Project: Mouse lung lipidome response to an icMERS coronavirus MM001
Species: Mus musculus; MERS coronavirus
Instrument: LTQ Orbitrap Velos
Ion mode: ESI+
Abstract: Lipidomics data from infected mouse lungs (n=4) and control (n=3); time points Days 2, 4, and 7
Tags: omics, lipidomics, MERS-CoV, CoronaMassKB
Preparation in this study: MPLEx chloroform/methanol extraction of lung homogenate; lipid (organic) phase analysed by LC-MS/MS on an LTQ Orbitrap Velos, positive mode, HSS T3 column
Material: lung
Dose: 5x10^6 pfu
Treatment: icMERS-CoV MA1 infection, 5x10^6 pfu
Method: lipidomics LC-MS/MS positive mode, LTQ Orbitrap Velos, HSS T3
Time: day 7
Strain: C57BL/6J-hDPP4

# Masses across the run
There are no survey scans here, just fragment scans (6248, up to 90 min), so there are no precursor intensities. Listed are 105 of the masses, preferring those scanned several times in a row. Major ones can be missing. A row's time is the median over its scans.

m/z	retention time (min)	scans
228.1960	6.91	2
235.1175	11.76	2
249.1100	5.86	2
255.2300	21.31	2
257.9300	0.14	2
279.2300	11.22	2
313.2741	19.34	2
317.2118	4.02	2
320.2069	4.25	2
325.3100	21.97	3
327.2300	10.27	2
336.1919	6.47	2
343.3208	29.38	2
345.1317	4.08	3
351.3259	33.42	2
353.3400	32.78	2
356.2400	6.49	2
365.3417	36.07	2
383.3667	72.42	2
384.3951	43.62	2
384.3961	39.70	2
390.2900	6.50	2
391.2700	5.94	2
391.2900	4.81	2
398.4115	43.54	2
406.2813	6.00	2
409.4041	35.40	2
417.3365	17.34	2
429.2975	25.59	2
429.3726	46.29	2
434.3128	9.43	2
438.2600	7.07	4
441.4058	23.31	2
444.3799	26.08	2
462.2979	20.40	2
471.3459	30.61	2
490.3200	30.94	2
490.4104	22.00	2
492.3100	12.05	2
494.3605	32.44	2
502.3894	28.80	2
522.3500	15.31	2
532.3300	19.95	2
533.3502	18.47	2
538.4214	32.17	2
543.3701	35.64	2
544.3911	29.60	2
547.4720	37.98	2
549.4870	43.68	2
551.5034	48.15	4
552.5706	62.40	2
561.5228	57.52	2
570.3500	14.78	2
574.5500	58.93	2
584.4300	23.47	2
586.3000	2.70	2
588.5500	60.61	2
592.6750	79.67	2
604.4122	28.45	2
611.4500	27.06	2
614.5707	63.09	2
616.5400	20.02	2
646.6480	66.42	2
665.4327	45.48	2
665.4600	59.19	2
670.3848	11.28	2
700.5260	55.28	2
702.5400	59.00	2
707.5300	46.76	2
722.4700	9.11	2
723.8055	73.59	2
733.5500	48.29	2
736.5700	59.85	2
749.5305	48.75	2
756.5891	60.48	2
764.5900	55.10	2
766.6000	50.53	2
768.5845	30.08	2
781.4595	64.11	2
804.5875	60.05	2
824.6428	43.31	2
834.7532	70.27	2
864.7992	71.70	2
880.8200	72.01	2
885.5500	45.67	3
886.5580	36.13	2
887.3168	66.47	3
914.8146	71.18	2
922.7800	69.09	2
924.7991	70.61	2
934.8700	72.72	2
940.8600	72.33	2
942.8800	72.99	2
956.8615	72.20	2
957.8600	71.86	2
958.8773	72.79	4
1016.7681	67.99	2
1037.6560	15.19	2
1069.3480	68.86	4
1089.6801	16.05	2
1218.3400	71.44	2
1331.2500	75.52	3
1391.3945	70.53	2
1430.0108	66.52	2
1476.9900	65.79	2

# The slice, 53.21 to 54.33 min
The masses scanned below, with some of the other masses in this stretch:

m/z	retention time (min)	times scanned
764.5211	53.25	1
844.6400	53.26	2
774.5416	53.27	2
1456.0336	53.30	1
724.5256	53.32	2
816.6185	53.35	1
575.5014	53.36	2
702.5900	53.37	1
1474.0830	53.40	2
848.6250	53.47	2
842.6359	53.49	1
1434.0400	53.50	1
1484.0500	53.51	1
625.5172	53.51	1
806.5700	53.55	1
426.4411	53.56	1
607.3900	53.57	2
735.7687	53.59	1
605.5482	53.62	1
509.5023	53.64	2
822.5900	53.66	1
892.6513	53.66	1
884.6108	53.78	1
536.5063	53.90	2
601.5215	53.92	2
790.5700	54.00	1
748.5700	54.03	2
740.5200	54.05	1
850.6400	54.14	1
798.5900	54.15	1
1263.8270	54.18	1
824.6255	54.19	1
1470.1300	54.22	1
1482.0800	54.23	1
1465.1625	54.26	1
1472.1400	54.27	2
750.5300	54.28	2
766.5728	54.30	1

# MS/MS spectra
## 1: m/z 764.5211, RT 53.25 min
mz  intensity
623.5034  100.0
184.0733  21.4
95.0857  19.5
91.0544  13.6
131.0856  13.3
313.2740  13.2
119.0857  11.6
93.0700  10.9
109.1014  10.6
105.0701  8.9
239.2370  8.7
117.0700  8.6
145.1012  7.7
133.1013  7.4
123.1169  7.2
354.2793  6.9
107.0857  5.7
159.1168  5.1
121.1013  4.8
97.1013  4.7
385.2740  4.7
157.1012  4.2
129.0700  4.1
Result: Ion formula C43H75NO8P+; adduct and structure open. Confidence 1.00.
Peaks: 623.5034: C41H67O4+; 313.2740: C19H37O3+; 239.2370: C16H31O+; 184.0733: C5H15NO4P+; 159.1168: C12H15+; 157.1012: C12H13+; 145.1012: C11H13+; 133.1013: C10H13+; 131.0856: C10H11+; 129.0700: C10H9+; 123.1169: C9H15+; 121.1013: C9H13+; 119.0857: C9H11+; 117.0700: C9H9+; 109.1014: C8H13+; 107.0857: C8H11+; 105.0701: C8H9+; 97.1013: C7H13+; 95.0857: C7H11+; 93.0700: C7H9+; 91.0544: C7H7+

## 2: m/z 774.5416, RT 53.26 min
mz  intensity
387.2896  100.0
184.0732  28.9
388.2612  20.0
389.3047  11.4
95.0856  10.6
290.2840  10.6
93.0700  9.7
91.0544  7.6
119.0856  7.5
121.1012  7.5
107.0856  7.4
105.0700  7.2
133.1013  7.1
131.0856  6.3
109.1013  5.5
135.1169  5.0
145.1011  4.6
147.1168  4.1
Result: Ion formula C45H77NO7P+; adduct and structure open. Confidence 1.00.
Peaks: 389.3047: C25H41O3+; 387.2896: C25H39O3+; 290.2840: C20H36N+; 184.0732: C5H15NO4P+; 147.1168: C11H15+; 145.1011: C11H13+; 135.1169: C10H15+; 133.1013: C10H13+; 131.0856: C10H11+; 121.1012: C9H13+; 119.0856: C9H11+; 109.1013: C8H13+; 107.0856: C8H11+; 105.0700: C8H9+; 95.0856: C7H11+; 93.0700: C7H9+; 91.0544: C7H7+

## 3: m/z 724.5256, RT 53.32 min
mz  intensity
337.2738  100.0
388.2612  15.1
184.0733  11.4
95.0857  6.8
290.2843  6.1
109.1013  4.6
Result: Tentatively the lipid PE O-36:5 (C41H74NO7P, [M+H]+). Confidence 0.54.
Peaks: 337.2738: C21H37O3+; 290.2843: C20H36N+; 184.0733: C5H15NO4P+; 109.1013: C8H13+; 95.0857: C7H11+

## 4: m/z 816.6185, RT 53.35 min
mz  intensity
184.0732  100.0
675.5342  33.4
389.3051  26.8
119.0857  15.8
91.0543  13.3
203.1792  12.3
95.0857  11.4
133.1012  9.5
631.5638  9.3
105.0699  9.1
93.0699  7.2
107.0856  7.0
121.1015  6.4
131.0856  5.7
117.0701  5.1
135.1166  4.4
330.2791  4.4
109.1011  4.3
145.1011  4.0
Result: Tentatively the lipid SM 39:4;O4 (C44H83N2O8P, [M+NH4]+). This scan alone may not settle the call. Confidence 0.59.
Peaks: 675.5342: C38H76O7P+; 389.3051: C25H41O3+; 330.2791: C22H36NO+; 203.1792: C15H23+; 184.0732: C5H15NO4P+; 145.1011: C11H13+; 135.1166: C10H15+; 133.1012: C10H13+; 131.0856: C10H11+; 121.1015: C9H13+; 119.0857: C9H11+; 117.0701: C9H9+; 109.1011: C8H13+; 107.0856: C8H11+; 105.0699: C8H9+; 95.0857: C7H11+; 93.0699: C7H9+; 91.0543: C7H7+

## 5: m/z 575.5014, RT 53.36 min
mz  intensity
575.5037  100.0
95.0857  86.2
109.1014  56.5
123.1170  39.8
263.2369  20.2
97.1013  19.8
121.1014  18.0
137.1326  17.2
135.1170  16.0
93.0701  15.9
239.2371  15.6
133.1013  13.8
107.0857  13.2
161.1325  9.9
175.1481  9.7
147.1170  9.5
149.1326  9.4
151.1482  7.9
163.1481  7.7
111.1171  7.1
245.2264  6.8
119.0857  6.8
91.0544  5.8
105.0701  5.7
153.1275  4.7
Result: Likely formula C37H68O5 ([M+H-H2O]+, ion C37H67O4+). Confidence 0.95. Class: Glycerolipids.
Peaks: 575.5037: C37H67O4+ precursor; 263.2369: C18H31O+; 245.2264: C18H29+; 239.2371: C16H31O+; 175.1481: C13H19+; 163.1481: C12H19+; 161.1325: C12H17+; 153.1275: C10H17O+; 151.1482: C11H19+; 149.1326: C11H17+; 147.1170: C11H15+; 137.1326: C10H17+; 135.1170: C10H15+; 133.1013: C10H13+; 123.1170: C9H15+; 121.1014: C9H13+; 119.0857: C9H11+; 111.1171: C8H15+; 109.1014: C8H13+; 107.0857: C8H11+; 105.0701: C8H9+; 97.1013: C7H13+; 95.0857: C7H11+; 93.0701: C7H9+; 91.0544: C7H7+

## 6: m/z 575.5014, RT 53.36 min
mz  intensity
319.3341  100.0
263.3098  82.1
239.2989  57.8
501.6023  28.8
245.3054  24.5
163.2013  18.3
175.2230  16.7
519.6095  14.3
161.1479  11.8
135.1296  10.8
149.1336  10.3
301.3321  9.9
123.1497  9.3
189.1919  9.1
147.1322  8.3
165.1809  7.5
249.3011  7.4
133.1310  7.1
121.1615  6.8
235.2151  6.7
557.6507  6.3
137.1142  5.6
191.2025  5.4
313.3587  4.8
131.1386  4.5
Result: Ion formula C37H67O4+; adduct and structure open. This scan alone may not settle the call.

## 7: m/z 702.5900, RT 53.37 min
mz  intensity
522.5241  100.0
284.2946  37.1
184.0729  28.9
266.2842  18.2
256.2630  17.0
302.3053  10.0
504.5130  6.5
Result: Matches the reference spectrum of HexCer 34:0;O2: C40H79NO8, ion [M+H]+.
Peaks: 522.5241: C34H68NO2+; 504.5130: C34H66NO+; 302.3053: C18H40NO2+; 284.2946: C18H38NO+; 266.2842: C18H36N+; 256.2630: C16H34NO+

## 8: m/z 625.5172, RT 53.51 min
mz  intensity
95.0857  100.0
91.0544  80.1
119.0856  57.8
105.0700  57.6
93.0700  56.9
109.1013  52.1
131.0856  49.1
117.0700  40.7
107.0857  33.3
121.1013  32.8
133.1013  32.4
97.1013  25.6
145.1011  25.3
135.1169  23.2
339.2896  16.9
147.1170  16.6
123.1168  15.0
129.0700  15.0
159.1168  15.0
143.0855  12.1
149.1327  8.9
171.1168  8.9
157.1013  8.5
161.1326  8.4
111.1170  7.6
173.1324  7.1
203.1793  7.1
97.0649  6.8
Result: Likely formula C41H70O5 ([M+H-H2O]+, ion C41H69O4+). Confidence 0.98. Class: Glycerolipids.
Peaks: 339.2896: C21H39O3+; 203.1793: C15H23+; 173.1324: C13H17+; 171.1168: C13H15+; 161.1326: C12H17+; 159.1168: C12H15+; 157.1013: C12H13+; 149.1327: C11H17+; 147.1170: C11H15+; 145.1011: C11H13+; 143.0855: C11H11+; 135.1169: C10H15+; 133.1013: C10H13+; 131.0856: C10H11+; 129.0700: C10H9+; 123.1168: C9H15+; 121.1013: C9H13+; 119.0856: C9H11+; 117.0700: C9H9+; 111.1170: C8H15+; 109.1013: C8H13+; 107.0857: C8H11+; 105.0700: C8H9+; 97.1013: C7H13+; 97.0649: C6H9O+; 95.0857: C7H11+; 93.0700: C7H9+; 91.0544: C7H7+

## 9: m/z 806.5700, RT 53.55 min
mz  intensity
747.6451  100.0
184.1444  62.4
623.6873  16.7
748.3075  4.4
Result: Tentative composition C46H81NO8P+. This scan alone may not settle the call. Some main peaks are unassigned, so the spectrum may be mixed.

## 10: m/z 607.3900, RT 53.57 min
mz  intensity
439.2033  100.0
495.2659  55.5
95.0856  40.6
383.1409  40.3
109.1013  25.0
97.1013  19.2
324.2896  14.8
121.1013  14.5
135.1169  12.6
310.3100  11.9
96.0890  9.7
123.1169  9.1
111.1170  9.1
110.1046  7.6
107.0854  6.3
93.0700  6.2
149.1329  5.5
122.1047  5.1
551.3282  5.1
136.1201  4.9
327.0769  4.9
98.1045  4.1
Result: Likely formula C38H55O4P ([M+H]+, ion C38H56O4P+). Confidence 0.90.
Peaks: 551.3282: C34H48O4P+; 495.2659: C30H40O4P+; 439.2033: C26H32O4P+; 383.1409: C22H24O4P+; 327.0769: C18H16O4P+; 149.1329: C11H17+; 135.1169: C10H15+; 123.1169: C9H15+; 121.1013: C9H13+; 111.1170: C8H15+; 109.1013: C8H13+; 107.0854: C8H11+; 97.1013: C7H13+; 95.0856: C7H11+; 93.0700: C7H9+
Candidates for C38H55O4P [M+H]+, with the chance of each: 0.15 CC(C)(C)c1ccc(OP(=O)(Oc2ccc(C(C)(C)C)cc2C(C)(C)C)Oc2ccc(C(C)(C)C)cc2C(C)(C)C)cc1 (in silico); 0.04 (2-tert-butylphenyl) bis(2,4-ditert-butylphenyl) phosphate, CC(C)(C)c1ccc(OP(=O)(Oc2ccccc2C(C)(C)C)Oc2ccc(C(C)(C)C)cc2C(C)(C)C)c(C(C)(C)C)c1; 0.81 none of these

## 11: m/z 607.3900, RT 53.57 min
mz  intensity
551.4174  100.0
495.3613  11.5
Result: Tentative composition C38H56O4P+. This scan alone may not settle the call. Some main peaks are unassigned, so the spectrum may be mixed.

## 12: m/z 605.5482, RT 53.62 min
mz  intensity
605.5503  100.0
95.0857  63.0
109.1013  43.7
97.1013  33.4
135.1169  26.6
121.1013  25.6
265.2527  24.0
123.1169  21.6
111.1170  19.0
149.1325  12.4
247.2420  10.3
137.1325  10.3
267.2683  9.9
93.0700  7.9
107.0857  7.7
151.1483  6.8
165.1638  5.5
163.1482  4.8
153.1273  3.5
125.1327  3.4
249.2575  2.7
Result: Likely formula C39H74O5 ([M+H-H2O]+, ion C39H73O4+). Confidence 0.95.
Peaks: 605.5503: C39H73O4+ precursor; 267.2683: C18H35O+; 265.2527: C18H33O+; 249.2575: C18H33+; 247.2420: C18H31+; 165.1638: C12H21+; 163.1482: C12H19+; 153.1273: C10H17O+; 151.1483: C11H19+; 149.1325: C11H17+; 137.1325: C10H17+; 135.1169: C10H15+; 125.1327: C9H17+; 123.1169: C9H15+; 121.1013: C9H13+; 111.1170: C8H15+; 109.1013: C8H13+; 107.0857: C8H11+; 97.1013: C7H13+; 95.0857: C7H11+; 93.0700: C7H9+

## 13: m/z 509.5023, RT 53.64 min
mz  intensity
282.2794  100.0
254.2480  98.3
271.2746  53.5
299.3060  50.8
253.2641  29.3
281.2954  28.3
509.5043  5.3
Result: [M+H]+ of C32H64N2O2; probably N-[2-(tetradecanoylamino)ethyl]hexadecanamide, CCCCCCCCCCCCCCCC(=O)NCCNC(=O)CCCCCCCCCCCCC or a near isomer. Confidence 0.79.
Peaks: 509.5043: C32H65N2O2+ precursor; 299.3060: C18H39N2O+; 282.2794: C18H36NO+; 281.2954: C18H37N2+; 271.2746: C16H35N2O+; 254.2480: C16H32NO+; 253.2641: C16H33N2+

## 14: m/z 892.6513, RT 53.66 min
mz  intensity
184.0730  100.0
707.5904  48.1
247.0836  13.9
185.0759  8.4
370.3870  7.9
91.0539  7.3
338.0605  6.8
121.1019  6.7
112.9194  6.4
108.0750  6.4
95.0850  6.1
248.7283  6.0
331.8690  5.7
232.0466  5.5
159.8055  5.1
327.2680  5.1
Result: Fragments with one fitting formula: 121.1019 C9H13+, 91.0539 C7H7+.

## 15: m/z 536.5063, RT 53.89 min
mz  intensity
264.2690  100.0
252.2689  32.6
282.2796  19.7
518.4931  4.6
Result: Tentatively the lipid Cer 34:2;O2 (C34H65NO3, [M+H]+). Confidence 0.65.
Peaks: 518.4931: C34H64NO2+; 282.2796: C18H36NO+; 264.2690: C18H34N+; 252.2689: C17H34N+

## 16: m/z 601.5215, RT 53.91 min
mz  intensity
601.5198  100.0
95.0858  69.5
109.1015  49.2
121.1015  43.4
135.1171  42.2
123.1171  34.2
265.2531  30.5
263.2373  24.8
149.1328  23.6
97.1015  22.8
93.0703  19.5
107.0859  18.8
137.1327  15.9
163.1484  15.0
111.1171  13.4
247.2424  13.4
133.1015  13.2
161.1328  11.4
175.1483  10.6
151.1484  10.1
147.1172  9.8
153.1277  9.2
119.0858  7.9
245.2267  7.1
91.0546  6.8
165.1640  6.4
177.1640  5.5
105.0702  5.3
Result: Likely formula C39H70O5 ([M+H-H2O]+, ion C39H69O4+). Confidence 0.83.
Peaks: 601.5198: C39H69O4+ precursor; 265.2531: C18H33O+; 263.2373: C18H31O+; 247.2424: C18H31+; 245.2267: C18H29+; 177.1640: C13H21+; 175.1483: C13H19+; 165.1640: C12H21+; 163.1484: C12H19+; 161.1328: C12H17+; 153.1277: C10H17O+; 151.1484: C11H19+; 149.1328: C11H17+; 147.1172: C11H15+; 137.1327: C10H17+; 135.1171: C10H15+; 133.1015: C10H13+; 123.1171: C9H15+; 121.1015: C9H13+; 119.0858: C9H11+; 111.1171: C8H15+; 109.1015: C8H13+; 107.0859: C8H11+; 105.0702: C8H9+; 97.1015: C7H13+; 95.0858: C7H11+; 93.0703: C7H9+; 91.0546: C7H7+

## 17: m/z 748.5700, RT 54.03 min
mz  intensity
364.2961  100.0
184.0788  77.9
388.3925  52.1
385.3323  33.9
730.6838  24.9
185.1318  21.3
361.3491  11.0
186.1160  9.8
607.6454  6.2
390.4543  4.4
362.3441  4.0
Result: Tentative composition C44H78NO8+. Confidence 0.55.
Peaks: 388.3925: C27H50N+; 385.3323: C23H45O4+; 364.2961: C23H40O3+•; 362.3441: C24H44NO+; 361.3491: C25H45O+; 185.1318: C14H17+

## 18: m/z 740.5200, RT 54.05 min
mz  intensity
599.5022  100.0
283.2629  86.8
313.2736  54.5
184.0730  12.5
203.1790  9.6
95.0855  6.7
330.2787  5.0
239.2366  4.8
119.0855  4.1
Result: Ion formula C41H75NO8P+; adduct and structure open. Confidence 1.00. Class: Glycerophospholipids.
Peaks: 599.5022: C39H67O4+; 330.2787: C22H36NO+; 313.2736: C19H37O3+; 283.2629: C18H35O2+; 239.2366: C16H31O+; 203.1790: C15H23+; 184.0730: C5H15NO4P+; 119.0855: C9H11+; 95.0855: C7H11+

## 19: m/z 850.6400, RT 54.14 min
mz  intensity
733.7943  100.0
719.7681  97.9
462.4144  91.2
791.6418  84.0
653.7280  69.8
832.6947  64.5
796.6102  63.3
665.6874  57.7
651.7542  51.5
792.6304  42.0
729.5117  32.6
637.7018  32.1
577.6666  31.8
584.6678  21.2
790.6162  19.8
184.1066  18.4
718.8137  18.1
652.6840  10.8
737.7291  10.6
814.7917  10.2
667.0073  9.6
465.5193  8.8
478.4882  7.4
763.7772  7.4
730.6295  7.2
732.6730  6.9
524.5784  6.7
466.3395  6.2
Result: Mass differences fit 3 H2O to 796.6102, C2H4O2 to 790.6162.

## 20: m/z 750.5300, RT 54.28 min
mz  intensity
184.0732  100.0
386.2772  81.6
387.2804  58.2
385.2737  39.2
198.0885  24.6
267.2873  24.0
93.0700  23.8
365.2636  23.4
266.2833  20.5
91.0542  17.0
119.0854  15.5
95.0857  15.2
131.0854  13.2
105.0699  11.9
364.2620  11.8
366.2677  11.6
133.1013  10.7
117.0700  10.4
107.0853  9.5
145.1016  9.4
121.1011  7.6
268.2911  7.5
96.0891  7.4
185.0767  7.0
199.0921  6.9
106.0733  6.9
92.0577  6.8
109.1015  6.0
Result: Fragments with one fitting formula: 145.1016 C11H13+, 133.1013 C10H13+, 131.0854 C10H11+, 121.1011 C9H13+, 119.0854 C9H11+, 117.0700 C9H9+, 109.1015 C8H13+, 107.0853 C8H11+, 105.0699 C8H9+, 95.0857 C7H11+, 93.0700 C7H9+, 91.0542 C7H7+. Often a marker: 91.0542 (benzyl or tropylium); isomers are possible.

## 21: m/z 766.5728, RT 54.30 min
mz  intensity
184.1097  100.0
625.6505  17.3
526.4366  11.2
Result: Tentative composition C44H81NO7P+. Confidence 0.72.
Peaks: 526.4366: C31H61NO3P+; 184.1097: C6H19NO3P+

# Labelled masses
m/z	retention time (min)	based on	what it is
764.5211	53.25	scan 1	C43H75NO8P+
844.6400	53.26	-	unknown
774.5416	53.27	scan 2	C45H77NO7P+
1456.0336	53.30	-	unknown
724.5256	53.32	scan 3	tentatively PE O-36:5, C41H74NO7P [M+H]+
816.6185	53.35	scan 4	tentatively SM 39:4;O4, C44H83N2O8P [M+NH4]+
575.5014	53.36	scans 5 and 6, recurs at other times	probably C37H68O5 [M+H-H2O]+ (perhaps background, or a peak's tail)
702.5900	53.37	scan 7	putatively HexCer 34:0;O2, C40H79NO8 [M+H]+
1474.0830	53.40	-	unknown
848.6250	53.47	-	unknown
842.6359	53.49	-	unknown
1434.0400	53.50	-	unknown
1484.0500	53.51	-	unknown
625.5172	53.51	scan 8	probably C41H70O5 [M+H-H2O]+
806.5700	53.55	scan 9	tentatively C46H81NO8P+ (the spectrum may be mixed)
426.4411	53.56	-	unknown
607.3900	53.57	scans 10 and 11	probably C38H55O4P [M+H]+
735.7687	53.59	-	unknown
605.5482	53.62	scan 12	probably C39H74O5 [M+H-H2O]+
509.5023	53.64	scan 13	likely N-[2-(tetradecanoylamino)ethyl]hexadecanamide or an isomer, C32H64N2O2 [M+H]+, usually a lab contaminant
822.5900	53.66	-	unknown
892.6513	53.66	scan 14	unknown
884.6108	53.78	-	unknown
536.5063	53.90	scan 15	tentatively Cer 34:2;O2, C34H65NO3 [M+H]+
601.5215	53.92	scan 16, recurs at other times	probably C39H70O5 [M+H-H2O]+ (perhaps background, or a peak's tail)
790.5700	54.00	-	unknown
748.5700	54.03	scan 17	tentatively C44H78NO8+
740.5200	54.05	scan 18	C41H75NO8P+
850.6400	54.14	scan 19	unknown
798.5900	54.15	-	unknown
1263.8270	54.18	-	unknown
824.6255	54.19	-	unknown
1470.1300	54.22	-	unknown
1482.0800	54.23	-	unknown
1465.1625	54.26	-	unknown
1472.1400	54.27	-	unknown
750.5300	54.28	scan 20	unknown
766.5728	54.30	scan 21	tentatively C44H81NO7P+